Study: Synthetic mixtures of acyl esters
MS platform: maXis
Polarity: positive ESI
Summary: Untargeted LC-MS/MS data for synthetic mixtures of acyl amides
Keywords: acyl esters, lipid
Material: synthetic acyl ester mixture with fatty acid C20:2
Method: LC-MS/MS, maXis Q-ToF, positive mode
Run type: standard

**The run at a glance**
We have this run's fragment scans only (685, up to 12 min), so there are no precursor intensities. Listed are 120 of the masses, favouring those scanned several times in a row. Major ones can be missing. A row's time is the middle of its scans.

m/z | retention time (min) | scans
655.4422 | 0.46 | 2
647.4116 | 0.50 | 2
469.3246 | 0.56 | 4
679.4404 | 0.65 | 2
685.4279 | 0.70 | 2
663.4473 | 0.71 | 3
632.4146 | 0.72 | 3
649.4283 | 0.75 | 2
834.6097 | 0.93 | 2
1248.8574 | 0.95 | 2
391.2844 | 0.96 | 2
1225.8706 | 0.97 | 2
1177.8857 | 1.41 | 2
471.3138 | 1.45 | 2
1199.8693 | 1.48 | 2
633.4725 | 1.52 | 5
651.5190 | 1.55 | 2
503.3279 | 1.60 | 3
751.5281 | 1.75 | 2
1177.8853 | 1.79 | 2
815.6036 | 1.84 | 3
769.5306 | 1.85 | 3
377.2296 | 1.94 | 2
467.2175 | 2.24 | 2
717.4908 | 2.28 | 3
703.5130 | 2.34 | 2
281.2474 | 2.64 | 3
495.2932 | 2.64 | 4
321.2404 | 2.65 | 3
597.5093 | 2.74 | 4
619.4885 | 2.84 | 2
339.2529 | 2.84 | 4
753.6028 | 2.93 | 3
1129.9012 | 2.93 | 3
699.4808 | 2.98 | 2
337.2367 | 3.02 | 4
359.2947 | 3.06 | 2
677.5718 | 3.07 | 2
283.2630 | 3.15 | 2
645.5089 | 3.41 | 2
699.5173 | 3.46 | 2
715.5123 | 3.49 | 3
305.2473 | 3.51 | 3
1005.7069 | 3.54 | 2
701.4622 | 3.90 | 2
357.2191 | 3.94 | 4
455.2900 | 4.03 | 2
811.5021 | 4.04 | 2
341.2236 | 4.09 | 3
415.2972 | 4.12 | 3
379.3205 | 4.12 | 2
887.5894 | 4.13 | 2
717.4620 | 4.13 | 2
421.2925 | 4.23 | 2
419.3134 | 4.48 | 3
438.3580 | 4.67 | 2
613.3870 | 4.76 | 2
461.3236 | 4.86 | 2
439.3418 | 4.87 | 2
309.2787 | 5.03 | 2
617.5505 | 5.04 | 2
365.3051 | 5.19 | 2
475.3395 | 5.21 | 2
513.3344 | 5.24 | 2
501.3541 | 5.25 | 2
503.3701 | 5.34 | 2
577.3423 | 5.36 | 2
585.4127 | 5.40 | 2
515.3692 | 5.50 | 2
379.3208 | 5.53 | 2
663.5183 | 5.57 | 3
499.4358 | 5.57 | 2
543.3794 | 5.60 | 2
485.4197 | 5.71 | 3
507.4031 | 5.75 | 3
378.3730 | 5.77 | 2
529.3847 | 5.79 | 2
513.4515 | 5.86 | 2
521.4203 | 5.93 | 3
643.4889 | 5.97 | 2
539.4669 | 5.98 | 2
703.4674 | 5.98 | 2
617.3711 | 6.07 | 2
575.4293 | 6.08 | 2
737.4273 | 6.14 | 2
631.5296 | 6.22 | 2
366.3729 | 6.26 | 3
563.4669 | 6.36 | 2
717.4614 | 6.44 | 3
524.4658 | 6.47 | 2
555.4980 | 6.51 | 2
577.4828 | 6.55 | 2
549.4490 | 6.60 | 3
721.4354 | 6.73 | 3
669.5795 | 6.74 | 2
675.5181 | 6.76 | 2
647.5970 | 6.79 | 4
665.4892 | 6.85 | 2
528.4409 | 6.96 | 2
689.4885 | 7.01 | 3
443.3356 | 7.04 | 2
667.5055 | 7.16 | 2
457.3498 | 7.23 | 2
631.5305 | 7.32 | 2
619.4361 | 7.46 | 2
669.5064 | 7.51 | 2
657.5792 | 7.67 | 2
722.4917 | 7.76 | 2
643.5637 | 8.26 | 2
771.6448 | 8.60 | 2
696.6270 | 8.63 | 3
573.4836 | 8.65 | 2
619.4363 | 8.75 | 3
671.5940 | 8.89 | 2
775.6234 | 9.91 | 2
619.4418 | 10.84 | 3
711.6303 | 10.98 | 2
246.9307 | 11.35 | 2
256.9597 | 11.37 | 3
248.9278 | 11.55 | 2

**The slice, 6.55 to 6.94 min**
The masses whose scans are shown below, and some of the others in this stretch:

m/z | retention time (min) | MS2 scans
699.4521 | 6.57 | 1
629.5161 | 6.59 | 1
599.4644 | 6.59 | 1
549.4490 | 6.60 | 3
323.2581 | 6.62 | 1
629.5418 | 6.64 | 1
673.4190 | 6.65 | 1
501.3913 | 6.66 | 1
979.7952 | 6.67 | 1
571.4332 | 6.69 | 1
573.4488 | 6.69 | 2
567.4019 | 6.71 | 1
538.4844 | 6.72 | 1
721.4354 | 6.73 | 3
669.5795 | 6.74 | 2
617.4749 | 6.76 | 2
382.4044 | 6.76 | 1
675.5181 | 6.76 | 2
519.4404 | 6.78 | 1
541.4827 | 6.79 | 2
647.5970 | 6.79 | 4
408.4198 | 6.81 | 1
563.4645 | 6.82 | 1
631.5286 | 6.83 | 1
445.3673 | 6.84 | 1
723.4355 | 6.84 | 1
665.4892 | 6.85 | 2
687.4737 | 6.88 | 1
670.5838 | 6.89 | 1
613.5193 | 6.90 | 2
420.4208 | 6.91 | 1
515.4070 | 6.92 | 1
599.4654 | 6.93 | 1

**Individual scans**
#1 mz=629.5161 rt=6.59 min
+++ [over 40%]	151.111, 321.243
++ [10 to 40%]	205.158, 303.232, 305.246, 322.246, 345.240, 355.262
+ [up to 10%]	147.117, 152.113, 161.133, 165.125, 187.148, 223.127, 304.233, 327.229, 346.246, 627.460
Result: Tentative composition C40H69O5+. Estimated probability 0.57.
Peaks: m/z 147.117 C11H15+ | m/z 151.111 C10H15O+ | m/z 187.148 C14H19+ | m/z 205.158 C14H21O+ | m/z 303.232 C20H31O2+ | m/z 321.243 C20H33O3+ | m/z 355.262 C24H35O2+

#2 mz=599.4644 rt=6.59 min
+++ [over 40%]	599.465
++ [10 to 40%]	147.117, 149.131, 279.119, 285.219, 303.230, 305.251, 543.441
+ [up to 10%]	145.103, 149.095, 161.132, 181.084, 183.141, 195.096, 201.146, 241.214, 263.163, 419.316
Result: Tentative composition C36H64NaO5+. Another ion of the same compound would help confirm this. Estimated probability 0.74.
Peaks: m/z 147.117 C11H15+ | m/z 149.095 C10H13O+ | m/z 181.084 C8H14NaO3+ | m/z 279.119 C13H20NaO5+ | m/z 285.219 C18H30NaO+ | m/z 419.316 C26H43O4+ loss of C10H21NaO | m/z 543.441 C35H59O4+ | m/z 599.465 precursor

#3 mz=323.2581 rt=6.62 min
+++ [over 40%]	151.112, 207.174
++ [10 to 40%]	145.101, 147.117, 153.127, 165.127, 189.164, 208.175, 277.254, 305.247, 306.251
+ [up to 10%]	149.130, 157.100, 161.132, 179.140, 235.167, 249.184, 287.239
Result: Ion formula C20H35O3+; adduct and structure open. Estimated probability 1.00.
Peaks: m/z 145.101 C11H13+ | m/z 147.117 C11H15+ loss of C9H20O3 | m/z 151.112 C10H15O+ loss of C10H20O2 | m/z 153.127 C10H17O+ loss of C10H18O2 | m/z 157.100 C12H13+ | m/z 165.127 C11H17O+ loss of C9H18O2 | m/z 189.164 C14H21+ loss of C6H14O3 | m/z 207.174 C14H23O+ loss of C6H12O2 | m/z 249.184 C16H25O2+ loss of C4H10O

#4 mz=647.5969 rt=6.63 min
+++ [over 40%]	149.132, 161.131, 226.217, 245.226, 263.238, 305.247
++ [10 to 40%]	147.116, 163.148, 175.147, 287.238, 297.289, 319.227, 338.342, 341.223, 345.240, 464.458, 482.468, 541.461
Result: Tentative composition C42H79O4+. Estimated probability 0.89. Likely class: Fatty Acyls.
Peaks: m/z 147.116 C11H15+ | m/z 245.226 C18H29+ | m/z 263.238 C18H31O+ | m/z 287.238 C20H31O+ | m/z 319.227 C20H31O3+

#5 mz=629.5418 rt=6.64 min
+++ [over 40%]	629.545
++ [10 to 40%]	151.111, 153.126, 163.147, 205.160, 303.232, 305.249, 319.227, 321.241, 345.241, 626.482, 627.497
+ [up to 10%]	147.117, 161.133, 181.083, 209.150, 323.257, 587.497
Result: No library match. Formula: undetermined. By mass alone: 147.117 C11H15+.

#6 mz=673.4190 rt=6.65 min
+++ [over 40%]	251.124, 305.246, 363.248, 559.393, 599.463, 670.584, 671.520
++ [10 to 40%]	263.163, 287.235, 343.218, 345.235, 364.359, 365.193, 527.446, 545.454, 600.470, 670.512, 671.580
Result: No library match. Formula: undetermined.

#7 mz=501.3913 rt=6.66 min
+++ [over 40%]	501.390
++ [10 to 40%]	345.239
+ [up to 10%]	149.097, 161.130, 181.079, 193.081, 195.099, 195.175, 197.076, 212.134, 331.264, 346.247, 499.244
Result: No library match. Formula candidates: C30H54NaO4+, score 0.12. By mass alone: 149.097 C10H13O+.

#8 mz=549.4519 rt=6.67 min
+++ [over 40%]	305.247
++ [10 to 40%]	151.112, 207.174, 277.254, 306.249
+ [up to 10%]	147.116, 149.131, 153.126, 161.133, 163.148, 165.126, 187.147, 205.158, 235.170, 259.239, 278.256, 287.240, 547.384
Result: Tentative composition C34H61O5+. Estimated probability 0.80.
Peaks: m/z 147.116 C11H15+ | m/z 151.112 C10H15O+ | m/z 153.126 C10H17O+ | m/z 165.126 C11H17O+ | m/z 187.147 C14H19+ | m/z 205.158 C14H21O+ | m/z 207.174 C14H23O+

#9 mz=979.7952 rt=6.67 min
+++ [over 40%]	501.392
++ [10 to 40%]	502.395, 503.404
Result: Tentative composition C60H108NaO8+. Estimated probability 0.75.
Peaks: m/z 503.404 C30H56NaO4+

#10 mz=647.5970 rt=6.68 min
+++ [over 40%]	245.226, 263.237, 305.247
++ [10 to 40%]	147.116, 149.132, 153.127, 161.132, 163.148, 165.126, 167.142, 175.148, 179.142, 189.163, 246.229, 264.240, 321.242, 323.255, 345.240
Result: Tentative composition C42H79O4+. Estimated probability 0.89.
Peaks: m/z 147.116 C11H15+ | m/z 153.127 C10H17O+ | m/z 165.126 C11H17O+ | m/z 167.142 C11H19O+ | m/z 175.148 C13H19+ | m/z 179.142 C12H19O+ | m/z 189.163 C14H21+ | m/z 245.226 C18H29+ | m/z 263.237 C18H31O+ | m/z 321.242 C20H33O3+

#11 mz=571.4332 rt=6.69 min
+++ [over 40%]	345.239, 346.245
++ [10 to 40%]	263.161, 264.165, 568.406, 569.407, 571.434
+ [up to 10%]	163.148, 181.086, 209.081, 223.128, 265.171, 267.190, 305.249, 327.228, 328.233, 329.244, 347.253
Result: Tentative composition C34H60NaO5+. Another ion of the same compound would help confirm this.

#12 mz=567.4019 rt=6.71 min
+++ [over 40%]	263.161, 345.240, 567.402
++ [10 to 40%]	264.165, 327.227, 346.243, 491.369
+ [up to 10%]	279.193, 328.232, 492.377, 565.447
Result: Tentative composition C34H56NaO5+. Estimated probability 0.64.
Peaks: m/z 263.161 C14H24NaO3+ | m/z 327.227 C20H32NaO2+ | m/z 345.240 C20H34NaO3+ | m/z 491.369 C28H52NaO5+ loss of C6H4 | m/z 567.402 precursor

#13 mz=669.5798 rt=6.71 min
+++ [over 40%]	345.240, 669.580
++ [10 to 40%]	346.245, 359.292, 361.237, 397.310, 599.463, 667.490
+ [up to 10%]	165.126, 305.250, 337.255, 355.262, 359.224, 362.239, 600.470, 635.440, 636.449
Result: Tentative composition C42H78NaO4+. Another ion of the same compound would help confirm this.

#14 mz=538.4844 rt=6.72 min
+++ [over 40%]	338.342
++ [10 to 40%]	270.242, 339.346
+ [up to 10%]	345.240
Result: Tentative composition C33H64NO4+. Estimated probability 0.61.
Peaks: m/z 270.242 C16H32NO2+ | m/z 338.342 C22H44NO+

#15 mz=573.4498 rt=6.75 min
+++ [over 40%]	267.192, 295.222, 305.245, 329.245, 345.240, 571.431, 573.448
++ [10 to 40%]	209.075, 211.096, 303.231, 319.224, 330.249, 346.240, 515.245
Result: Tentative composition C36H61O5+. This scan alone may not settle the call.

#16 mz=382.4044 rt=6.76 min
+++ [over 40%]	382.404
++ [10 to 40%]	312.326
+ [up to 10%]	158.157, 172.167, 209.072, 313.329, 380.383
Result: Tentative composition C25H52NO+. This scan alone may not settle the call. Estimated probability 0.78.
Peaks: m/z 312.326 C20H42NO+ loss of C5H10 | m/z 382.404 precursor

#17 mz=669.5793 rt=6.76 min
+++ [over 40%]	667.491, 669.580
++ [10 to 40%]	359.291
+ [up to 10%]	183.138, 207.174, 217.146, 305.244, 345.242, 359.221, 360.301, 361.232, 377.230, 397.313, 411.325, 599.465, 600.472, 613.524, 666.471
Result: Tentative composition C42H78NaO4+. Another ion of the same compound would help confirm this.

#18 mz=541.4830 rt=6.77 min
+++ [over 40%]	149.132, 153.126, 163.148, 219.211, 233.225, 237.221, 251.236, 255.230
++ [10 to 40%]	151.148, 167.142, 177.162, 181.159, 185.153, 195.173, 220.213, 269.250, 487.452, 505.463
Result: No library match. Formula candidates: C33H65O5+, score 0.64. Top candidate: [M+H]+ of C33H64O5. Assuming C33H65O5+: fragments: 251.236 C17H31O+, 237.221 C16H29O+, 233.225 C17H29+, 219.211 C16H27+, 195.173 C13H23O+, 185.153 C11H21O2+, 181.159 C12H21O+, 167.142 C11H19O+, 151.148 C11H19+.

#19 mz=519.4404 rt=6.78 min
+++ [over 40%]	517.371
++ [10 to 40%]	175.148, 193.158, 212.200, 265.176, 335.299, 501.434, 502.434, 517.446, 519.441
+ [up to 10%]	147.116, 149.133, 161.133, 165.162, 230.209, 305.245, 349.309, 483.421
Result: Tentative composition C33H59O4+. Much of the strong signal is not assigned to this ion.

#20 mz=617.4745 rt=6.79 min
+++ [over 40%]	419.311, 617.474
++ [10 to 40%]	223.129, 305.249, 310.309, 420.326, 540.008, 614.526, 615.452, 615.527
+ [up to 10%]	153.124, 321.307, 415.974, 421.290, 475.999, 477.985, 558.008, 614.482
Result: Tentative composition C36H66NaO6+.

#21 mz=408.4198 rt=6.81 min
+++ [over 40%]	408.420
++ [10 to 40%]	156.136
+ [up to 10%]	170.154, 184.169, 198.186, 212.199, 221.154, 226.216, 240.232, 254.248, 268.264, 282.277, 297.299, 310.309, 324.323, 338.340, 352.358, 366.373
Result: [M+H]+ of C27H53NO; a weak lead is CCCCCCCCC=CCCCCCCCCCCCC(=O)NCCCCC or something close to it. Estimated probability 0.55. Likely class: Fatty Acyls.
Peaks: m/z 170.154 C10H20NO+ | m/z 184.169 C11H22NO+ | m/z 198.186 C12H24NO+ | m/z 226.216 C14H28NO+ loss of C13H26 | m/z 240.232 C15H30NO+ loss of C12H24 | m/z 254.248 C16H32NO+ loss of C11H22 | m/z 268.264 C17H34NO+ loss of C10H20 | m/z 310.309 C20H40NO+ loss of C7H14 | m/z 338.340 C22H44NO+ loss of C5H10 | m/z 352.358 C23H46NO+ loss of C4H8 | m/z 366.373 C24H48NO+ loss of C3H6 | m/z 408.420 precursor

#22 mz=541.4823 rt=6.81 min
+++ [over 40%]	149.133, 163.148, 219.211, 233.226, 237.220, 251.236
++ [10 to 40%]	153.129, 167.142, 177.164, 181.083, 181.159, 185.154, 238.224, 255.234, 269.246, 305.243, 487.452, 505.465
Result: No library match. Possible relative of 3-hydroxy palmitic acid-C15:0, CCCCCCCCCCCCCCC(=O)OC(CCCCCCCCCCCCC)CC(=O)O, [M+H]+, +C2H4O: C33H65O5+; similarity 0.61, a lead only. Formula candidates: C33H65O5+, score 0.79. Top candidate: [M+H]+ of C33H64O5. Assuming C33H65O5+: fragments: 487.452 C33H59O2+, 269.246 C17H33O2+, 251.236 C17H31O+, 237.220 C16H29O+, 233.226 C17H29+, 219.211 C16H27+, 185.154 C11H21O2+, 181.159 C12H21O+, 177.164 C13H21+, 167.142 C11H19O+.

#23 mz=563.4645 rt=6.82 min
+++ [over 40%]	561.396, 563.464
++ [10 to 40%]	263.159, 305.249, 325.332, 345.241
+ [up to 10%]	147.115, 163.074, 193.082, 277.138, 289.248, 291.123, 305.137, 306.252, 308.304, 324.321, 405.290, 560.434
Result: Tentative composition C35H63O5+. This scan alone may not settle the call.

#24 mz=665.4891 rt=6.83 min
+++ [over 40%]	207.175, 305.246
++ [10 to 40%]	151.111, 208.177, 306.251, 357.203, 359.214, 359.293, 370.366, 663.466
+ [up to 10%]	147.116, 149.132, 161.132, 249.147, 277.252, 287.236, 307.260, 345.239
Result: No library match. Formula: undetermined. By mass alone: 147.116 C11H15+.

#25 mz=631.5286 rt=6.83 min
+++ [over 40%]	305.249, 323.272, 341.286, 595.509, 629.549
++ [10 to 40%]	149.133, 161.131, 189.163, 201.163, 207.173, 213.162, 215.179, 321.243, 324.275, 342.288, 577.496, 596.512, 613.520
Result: Tentative composition C40H71O5+.

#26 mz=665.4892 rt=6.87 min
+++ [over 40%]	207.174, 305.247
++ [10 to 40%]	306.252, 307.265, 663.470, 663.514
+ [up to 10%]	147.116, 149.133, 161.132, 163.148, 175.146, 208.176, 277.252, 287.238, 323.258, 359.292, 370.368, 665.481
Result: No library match. Formula: undetermined. By mass alone: 147.116 C11H15+.

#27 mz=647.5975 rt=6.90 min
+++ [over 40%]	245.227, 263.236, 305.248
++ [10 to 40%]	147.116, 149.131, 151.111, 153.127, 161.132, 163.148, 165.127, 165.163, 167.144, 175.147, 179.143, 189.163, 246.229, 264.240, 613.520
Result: Tentative composition C42H79O4+. Estimated probability 0.89. Likely class: Fatty Acyls.
Peaks: m/z 147.116 C11H15+ | m/z 151.111 C10H15O+ | m/z 153.127 C10H17O+ | m/z 165.127 C11H17O+ | m/z 165.163 C12H21+ | m/z 175.147 C13H19+ | m/z 179.143 C12H19O+ | m/z 189.163 C14H21+ | m/z 245.227 C18H29+ | m/z 263.236 C18H31O+

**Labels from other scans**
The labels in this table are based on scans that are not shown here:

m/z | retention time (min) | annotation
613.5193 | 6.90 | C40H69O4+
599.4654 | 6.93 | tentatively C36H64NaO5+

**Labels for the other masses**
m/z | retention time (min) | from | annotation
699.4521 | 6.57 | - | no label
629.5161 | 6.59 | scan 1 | tentatively C40H69O5+
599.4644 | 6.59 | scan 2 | tentatively C36H64NaO5+
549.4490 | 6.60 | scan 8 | tentatively C34H61O5+
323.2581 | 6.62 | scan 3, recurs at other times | C20H35O3+ (perhaps background, or a peak's tail)
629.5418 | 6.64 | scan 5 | no label
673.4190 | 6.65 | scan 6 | no label
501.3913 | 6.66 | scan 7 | no label
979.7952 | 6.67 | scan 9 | tentatively C60H108NaO8+
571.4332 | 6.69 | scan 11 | tentatively C34H60NaO5+
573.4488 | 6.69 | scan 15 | tentatively C36H61O5+
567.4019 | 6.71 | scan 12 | tentatively C34H56NaO5+
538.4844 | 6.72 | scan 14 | tentatively C33H64NO4+
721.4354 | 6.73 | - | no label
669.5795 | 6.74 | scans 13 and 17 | tentatively C42H78NaO4+
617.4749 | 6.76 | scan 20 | tentatively C36H66NaO6+
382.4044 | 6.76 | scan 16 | tentatively C25H52NO+
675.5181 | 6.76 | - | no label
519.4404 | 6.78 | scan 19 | tentatively C33H59O4+ (the spectrum may be mixed)
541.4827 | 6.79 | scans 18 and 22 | no label
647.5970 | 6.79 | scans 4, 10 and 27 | tentatively C42H79O4+
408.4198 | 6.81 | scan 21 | tentatively CCCCCCCCC=CCCCCCCCCCCCC(=O)NCCCCC or an isomer, C27H53NO [M+H]+, usually a lab contaminant
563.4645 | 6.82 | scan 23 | tentatively C35H63O5+
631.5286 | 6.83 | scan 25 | tentatively C40H71O5+
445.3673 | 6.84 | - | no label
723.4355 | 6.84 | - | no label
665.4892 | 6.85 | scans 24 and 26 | no label
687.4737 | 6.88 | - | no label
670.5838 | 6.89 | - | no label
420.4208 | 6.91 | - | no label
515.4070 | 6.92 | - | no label